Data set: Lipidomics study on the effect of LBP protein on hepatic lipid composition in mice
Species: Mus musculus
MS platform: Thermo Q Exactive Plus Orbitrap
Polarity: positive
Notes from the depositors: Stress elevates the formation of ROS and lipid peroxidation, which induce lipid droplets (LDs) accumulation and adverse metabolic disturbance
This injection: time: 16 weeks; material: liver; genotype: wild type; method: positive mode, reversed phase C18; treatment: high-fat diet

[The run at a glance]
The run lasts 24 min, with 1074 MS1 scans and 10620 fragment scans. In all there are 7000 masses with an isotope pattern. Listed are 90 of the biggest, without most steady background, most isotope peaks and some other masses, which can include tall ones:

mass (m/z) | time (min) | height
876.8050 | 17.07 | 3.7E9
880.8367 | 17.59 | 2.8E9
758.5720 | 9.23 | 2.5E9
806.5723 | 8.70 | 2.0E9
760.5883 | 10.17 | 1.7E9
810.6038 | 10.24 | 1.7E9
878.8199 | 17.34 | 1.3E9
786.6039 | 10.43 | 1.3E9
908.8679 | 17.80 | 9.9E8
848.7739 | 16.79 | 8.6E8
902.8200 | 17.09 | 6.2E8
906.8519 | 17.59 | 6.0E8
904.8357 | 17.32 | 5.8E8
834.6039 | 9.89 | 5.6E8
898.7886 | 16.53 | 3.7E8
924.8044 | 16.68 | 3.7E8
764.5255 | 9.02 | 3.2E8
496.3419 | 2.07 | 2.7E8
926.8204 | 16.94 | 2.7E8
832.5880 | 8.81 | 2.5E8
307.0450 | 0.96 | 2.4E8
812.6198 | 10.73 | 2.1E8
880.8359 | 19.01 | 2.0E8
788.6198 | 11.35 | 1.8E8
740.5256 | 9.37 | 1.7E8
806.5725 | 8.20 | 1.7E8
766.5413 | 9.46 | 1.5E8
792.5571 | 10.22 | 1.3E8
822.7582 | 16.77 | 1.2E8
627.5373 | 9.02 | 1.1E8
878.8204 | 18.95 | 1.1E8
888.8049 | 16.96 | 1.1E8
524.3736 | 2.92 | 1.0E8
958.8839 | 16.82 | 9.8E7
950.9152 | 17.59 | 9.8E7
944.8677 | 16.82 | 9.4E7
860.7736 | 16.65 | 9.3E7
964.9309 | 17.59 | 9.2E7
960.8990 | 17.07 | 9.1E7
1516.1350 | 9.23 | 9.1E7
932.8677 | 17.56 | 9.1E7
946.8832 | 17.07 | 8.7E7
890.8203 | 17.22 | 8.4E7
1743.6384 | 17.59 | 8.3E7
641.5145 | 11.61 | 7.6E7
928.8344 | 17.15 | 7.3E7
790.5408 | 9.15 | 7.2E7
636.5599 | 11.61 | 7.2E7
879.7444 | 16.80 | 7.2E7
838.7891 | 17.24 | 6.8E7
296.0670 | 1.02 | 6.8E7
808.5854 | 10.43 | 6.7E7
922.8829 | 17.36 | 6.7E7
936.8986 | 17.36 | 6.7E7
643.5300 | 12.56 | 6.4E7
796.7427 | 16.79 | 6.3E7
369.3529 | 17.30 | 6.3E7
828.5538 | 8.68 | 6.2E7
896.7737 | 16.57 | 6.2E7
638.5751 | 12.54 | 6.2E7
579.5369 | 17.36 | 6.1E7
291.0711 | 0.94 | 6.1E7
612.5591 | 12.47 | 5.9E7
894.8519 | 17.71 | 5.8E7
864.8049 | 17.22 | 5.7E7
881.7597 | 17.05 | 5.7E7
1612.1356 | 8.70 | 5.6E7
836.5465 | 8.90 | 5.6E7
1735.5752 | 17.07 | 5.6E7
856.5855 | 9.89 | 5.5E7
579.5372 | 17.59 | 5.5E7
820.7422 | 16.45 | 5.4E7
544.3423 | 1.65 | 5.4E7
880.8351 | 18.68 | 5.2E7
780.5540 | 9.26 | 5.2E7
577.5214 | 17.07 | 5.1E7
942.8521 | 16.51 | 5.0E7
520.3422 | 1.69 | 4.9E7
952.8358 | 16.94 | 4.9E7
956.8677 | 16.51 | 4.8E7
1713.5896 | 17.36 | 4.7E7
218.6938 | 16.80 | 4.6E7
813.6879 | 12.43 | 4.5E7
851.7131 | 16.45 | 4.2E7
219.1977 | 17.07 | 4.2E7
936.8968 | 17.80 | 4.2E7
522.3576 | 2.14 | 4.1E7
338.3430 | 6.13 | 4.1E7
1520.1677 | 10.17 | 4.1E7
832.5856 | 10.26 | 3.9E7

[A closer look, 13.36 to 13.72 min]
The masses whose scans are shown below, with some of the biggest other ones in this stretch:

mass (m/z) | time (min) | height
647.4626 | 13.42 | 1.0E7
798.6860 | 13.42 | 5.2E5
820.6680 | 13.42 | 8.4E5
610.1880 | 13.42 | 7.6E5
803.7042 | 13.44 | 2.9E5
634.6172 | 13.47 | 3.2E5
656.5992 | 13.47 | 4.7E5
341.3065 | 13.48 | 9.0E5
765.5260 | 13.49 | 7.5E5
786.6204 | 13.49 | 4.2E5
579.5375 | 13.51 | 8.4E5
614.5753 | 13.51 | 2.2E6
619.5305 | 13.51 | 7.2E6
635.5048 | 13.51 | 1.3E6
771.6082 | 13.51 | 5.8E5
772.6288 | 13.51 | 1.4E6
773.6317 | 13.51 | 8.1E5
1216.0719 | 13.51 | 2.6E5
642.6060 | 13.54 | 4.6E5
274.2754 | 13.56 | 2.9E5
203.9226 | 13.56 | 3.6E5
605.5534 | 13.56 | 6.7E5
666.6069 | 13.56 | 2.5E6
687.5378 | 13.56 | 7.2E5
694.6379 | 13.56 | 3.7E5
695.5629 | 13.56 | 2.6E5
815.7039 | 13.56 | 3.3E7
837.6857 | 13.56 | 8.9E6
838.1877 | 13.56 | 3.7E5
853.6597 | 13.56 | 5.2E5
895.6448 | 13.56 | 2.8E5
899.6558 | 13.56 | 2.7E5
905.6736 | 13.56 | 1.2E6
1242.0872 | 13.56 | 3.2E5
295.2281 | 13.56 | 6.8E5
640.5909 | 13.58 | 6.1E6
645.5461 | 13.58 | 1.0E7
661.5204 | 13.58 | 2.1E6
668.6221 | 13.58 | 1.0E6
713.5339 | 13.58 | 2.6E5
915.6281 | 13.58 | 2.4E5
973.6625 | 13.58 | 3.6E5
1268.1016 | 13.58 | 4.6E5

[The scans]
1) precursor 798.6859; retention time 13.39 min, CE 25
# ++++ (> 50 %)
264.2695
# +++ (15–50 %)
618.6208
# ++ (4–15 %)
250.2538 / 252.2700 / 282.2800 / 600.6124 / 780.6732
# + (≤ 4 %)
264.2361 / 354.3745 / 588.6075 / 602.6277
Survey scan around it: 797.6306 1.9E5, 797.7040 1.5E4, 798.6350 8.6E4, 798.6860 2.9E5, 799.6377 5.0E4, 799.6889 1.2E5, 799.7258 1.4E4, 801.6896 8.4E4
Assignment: HexCer 18:1;O2/23:0, C47H91NO8, [M+H]+; hexosylceramide by its class-specific fragments. Double-bond positions are not determined.

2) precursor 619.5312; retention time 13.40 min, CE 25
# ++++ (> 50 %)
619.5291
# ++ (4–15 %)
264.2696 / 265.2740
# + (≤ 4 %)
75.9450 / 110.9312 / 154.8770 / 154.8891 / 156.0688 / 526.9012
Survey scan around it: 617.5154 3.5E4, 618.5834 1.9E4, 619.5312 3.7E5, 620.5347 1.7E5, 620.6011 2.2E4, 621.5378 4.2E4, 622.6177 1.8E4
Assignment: The ion is C37H72NaO5+. A better scan would help confirm this.

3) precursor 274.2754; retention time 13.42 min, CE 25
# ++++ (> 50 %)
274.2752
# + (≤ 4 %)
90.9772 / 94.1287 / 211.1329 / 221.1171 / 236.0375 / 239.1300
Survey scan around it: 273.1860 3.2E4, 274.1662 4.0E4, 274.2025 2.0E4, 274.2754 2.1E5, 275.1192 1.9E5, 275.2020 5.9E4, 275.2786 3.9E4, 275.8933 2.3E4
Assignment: Ion formula probably C16H36NO2+.

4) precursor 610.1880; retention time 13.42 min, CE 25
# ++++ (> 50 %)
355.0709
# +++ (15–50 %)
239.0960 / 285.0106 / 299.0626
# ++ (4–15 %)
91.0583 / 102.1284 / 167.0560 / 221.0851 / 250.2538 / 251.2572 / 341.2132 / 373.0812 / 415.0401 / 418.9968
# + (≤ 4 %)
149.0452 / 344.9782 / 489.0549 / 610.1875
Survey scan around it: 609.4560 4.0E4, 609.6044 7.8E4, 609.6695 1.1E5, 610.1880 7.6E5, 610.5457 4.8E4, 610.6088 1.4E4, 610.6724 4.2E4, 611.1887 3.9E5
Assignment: Likely siloxane background ion. (p = 0.95)

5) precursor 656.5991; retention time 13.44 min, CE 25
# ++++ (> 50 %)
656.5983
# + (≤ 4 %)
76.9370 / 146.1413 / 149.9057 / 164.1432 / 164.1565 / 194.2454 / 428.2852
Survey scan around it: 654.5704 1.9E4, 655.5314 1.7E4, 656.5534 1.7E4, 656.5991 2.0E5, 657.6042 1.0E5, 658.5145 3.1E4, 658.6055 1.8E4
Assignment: The ion is C41H79NNaO3+. Another ion of the same compound would help confirm this.

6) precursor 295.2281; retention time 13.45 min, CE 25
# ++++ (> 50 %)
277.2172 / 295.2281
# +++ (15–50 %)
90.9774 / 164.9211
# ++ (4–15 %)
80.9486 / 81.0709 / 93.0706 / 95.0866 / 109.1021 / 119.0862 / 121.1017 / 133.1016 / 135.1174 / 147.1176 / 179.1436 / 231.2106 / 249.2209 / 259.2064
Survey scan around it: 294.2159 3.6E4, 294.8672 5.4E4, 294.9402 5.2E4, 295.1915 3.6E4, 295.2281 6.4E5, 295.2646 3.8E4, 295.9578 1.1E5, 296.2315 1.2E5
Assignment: The ion is C18H31O3+.

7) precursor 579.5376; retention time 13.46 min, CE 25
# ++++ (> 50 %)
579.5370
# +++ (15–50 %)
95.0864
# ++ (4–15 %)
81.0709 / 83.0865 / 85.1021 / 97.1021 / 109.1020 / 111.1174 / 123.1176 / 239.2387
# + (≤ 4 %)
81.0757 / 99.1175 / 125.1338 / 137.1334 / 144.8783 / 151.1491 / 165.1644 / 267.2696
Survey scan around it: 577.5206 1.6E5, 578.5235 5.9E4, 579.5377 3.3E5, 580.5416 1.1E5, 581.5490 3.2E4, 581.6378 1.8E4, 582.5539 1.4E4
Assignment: The ion is C37H71O4+. (p = 0.99) Class: Glycerolipids.

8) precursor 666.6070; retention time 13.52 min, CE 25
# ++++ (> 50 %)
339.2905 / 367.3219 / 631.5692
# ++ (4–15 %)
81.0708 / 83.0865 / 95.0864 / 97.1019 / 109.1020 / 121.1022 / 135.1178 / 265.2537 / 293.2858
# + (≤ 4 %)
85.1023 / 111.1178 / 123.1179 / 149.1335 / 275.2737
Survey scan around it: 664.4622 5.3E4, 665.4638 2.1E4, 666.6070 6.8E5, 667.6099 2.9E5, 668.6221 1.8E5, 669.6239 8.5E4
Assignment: DG 18:1_20:1, C41H76O5, [M+NH4]+; diacylglycerol by its class-specific fragments. Double-bond positions are not determined.

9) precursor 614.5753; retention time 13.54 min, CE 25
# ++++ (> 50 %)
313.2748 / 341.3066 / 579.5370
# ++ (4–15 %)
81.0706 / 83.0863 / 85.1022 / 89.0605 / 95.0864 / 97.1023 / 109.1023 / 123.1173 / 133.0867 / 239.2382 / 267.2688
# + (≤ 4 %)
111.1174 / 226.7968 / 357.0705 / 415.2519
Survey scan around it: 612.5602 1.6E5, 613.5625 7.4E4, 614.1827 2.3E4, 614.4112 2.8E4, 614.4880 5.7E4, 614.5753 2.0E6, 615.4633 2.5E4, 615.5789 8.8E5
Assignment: Comes out with scan 2, and the two masses fit one molecule, C37H72O5, as [M+Na]+ there and [M+NH4]+ here. Level 3: DG 16:0_18:0 | C37H72O5 | [M+NH4]+.

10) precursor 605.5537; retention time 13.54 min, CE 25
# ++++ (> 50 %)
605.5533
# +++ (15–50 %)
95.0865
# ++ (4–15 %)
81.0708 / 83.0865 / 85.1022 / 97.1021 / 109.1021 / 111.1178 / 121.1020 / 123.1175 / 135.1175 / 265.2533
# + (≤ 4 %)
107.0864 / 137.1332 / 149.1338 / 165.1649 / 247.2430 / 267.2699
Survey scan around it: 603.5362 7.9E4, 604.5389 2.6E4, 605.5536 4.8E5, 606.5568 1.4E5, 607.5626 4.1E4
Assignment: The ion is C39H73O4+. (p = 1.00) Class: Glycerolipids.

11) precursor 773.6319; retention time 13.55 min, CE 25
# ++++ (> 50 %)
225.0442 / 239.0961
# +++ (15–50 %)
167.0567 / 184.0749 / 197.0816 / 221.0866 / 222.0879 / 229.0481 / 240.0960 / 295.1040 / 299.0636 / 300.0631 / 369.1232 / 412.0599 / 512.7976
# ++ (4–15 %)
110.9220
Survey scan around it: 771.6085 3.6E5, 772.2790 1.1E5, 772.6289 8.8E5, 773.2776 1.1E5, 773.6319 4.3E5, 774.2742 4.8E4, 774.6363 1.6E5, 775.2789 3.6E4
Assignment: Likely siloxane background ion. (p = 0.95)

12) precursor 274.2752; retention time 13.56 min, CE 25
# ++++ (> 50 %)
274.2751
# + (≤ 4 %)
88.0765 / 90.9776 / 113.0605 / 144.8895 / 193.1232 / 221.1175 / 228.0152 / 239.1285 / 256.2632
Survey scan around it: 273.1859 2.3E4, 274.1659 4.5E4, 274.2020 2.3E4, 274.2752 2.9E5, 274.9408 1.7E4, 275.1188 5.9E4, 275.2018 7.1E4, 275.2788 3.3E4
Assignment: The ion is C16H36NO2+.

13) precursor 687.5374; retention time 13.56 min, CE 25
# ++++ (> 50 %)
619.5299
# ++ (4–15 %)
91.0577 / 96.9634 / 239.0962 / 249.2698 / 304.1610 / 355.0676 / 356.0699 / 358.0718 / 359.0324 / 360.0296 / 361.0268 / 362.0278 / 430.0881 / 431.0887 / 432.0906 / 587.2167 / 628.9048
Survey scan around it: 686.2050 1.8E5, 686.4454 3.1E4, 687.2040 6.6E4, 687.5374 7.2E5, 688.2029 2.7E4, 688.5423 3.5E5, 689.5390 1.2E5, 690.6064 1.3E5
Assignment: Comes out with scan 8, and the two masses fit one molecule, C41H76O5, as [M+NH4]+ there and [M+K]+ here. That would make the ion C41H76KO5+.

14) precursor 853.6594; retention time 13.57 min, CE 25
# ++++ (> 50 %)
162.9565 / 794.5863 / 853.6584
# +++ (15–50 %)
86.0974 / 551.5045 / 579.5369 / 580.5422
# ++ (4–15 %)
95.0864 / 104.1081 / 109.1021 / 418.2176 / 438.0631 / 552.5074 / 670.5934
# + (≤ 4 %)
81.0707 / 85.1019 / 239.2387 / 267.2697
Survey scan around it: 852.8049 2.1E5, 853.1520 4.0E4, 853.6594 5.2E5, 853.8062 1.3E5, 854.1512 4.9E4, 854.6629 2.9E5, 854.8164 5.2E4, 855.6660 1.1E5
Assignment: Probably SM 42:1;O2, C47H95N2O6P, as [M+K]+. Another ion of the same compound would help confirm this. (p = 0.85)

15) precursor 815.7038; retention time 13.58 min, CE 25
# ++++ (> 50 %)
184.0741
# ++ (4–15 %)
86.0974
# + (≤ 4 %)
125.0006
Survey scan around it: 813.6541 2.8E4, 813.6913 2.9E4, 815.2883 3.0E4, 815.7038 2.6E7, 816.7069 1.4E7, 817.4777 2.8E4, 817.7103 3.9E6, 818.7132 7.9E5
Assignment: Appears at about the same time as scan 14, and the two masses fit one molecule, C47H95N2O6P, as [M+K]+ there and [M+H]+ here. [M+H]+ of SM 42:1;O2, C47H95N2O6P. (p = 0.92)

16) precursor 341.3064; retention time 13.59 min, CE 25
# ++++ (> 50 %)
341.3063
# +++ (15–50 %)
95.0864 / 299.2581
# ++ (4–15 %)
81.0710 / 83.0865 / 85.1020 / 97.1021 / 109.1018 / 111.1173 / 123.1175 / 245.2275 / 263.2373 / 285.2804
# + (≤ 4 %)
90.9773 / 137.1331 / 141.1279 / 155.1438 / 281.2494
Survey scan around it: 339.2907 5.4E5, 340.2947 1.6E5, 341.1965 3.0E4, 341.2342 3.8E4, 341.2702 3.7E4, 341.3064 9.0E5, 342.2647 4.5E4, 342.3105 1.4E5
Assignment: The ion is C21H41O3+. (p = 1.00) Class: Glycerolipids.

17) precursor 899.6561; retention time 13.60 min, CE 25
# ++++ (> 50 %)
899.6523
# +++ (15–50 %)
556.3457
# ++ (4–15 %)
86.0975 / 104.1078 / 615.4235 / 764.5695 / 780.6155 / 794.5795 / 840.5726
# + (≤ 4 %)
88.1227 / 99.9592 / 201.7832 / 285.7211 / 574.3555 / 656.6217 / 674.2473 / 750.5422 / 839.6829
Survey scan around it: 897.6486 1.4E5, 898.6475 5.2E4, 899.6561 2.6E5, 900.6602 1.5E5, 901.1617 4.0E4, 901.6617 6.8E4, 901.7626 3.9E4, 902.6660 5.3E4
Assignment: Low-mass fragments fit 104.1078 C5H14NO+, 86.0975 C5H12N+. Often a marker: 86.0975 (leucine or isoleucine immonium); isomers are possible.

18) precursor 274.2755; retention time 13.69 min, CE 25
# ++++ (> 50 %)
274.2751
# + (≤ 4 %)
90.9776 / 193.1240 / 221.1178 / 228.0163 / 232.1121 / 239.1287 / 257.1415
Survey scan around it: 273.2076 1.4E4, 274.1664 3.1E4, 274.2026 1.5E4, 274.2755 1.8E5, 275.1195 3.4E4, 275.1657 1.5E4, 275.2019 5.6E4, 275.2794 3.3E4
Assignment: Ion formula probably C16H36NO2+. A better scan would help confirm this.

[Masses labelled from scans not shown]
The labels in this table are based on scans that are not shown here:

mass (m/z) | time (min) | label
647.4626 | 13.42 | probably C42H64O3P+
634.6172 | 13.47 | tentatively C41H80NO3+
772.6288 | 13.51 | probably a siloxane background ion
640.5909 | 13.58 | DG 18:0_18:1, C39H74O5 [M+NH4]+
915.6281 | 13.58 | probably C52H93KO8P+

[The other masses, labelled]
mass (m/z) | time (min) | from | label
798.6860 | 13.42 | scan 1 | HexCer 18:1;O2/23:0, C47H91NO8 [M+H]+
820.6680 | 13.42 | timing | probably [M+Na]+ of the molecule that gives 798.6860 (HexCer 18:1;O2/23:0)
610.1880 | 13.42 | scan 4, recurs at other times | probably a siloxane background ion (perhaps background, or a peak's tail)
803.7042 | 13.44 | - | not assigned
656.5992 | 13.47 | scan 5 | probably C41H79NNaO3+
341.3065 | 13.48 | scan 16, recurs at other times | C21H41O3+ (perhaps background, or a peak's tail)
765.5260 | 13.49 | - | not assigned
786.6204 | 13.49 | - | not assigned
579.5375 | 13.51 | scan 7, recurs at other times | C37H71O4+ (perhaps background, or a peak's tail)
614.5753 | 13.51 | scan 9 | DG 16:0_18:0, C37H72O5 [M+NH4]+
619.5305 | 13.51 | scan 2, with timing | probably [M+Na]+ of the molecule that gives 614.5753 (DG 16:0_18:0)
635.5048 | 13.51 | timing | probably [M+K]+ of the molecule that gives 614.5753 (DG 16:0_18:0)
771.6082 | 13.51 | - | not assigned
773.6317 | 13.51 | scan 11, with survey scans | probably an isotope peak of 772.6288
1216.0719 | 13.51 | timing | probably [2M+Na]+ of the molecule that gives 614.5753 (DG 16:0_18:0)
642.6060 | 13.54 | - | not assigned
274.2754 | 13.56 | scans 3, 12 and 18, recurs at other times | tentatively C16H36NO2+ (perhaps background, or a peak's tail)
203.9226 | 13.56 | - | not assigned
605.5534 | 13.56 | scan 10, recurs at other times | C39H73O4+ (perhaps background, or a peak's tail)
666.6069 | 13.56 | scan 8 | DG 18:1_20:1, C41H76O5 [M+NH4]+
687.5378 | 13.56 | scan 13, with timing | probably [M+K]+ of the molecule that gives 666.6069 (DG 18:1_20:1)
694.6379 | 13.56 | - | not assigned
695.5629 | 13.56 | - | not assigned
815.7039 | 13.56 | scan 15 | SM 42:1;O2, C47H95N2O6P [M+H]+
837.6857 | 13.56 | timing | probably [M+Na]+ of the molecule that gives 815.7039 (SM 42:1;O2)
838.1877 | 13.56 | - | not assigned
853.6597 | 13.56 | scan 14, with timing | probably [M+K]+ of the molecule that gives 815.7039 (SM 42:1;O2)
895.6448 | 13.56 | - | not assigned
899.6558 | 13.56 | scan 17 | not assigned
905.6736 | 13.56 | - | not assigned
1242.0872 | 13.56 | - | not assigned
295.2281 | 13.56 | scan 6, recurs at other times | probably C18H31O3+ (perhaps background, or a peak's tail)
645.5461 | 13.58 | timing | probably [M+Na]+ of the molecule that gives 640.5909 (DG 18:0_18:1)
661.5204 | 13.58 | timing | probably [M+K]+ of the molecule that gives 640.5909 (DG 18:0_18:1)
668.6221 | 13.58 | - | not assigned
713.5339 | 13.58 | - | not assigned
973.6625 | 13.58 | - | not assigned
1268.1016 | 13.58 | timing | probably [2M+Na]+ of the molecule that gives 640.5909 (DG 18:0_18:1)

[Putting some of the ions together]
- At 13.42 min, 2 masses probably come from one molecule, HexCer 18:1;O2/23:0 (C47H91NO8): 798.6860 [M+H]+ and 820.6680 [M+Na]+.
- At 13.51 min, 4 masses probably come from one molecule, DG 16:0_18:0 (C37H72O5): 614.5753 [M+NH4]+, 619.5305 [M+Na]+, 635.5048 [M+K]+ and 1216.0719 [2M+Na]+.
- At 13.56 min, 3 masses probably come from one molecule, SM 42:1;O2 (C47H95N2O6P): 815.7039 [M+H]+, 837.6857 [M+Na]+ and 853.6597 [M+K]+.
- At 13.56 min, 2 masses probably come from one molecule, DG 18:1_20:1 (C41H76O5): 666.6069 [M+NH4]+ and 687.5378 [M+K]+.
- At 13.58 min, 4 masses probably come from one molecule, DG 18:0_18:1 (C39H74O5): 640.5909 [M+NH4]+, 645.5461 [M+Na]+, 661.5204 [M+K]+ and 1268.1016 [2M+Na]+.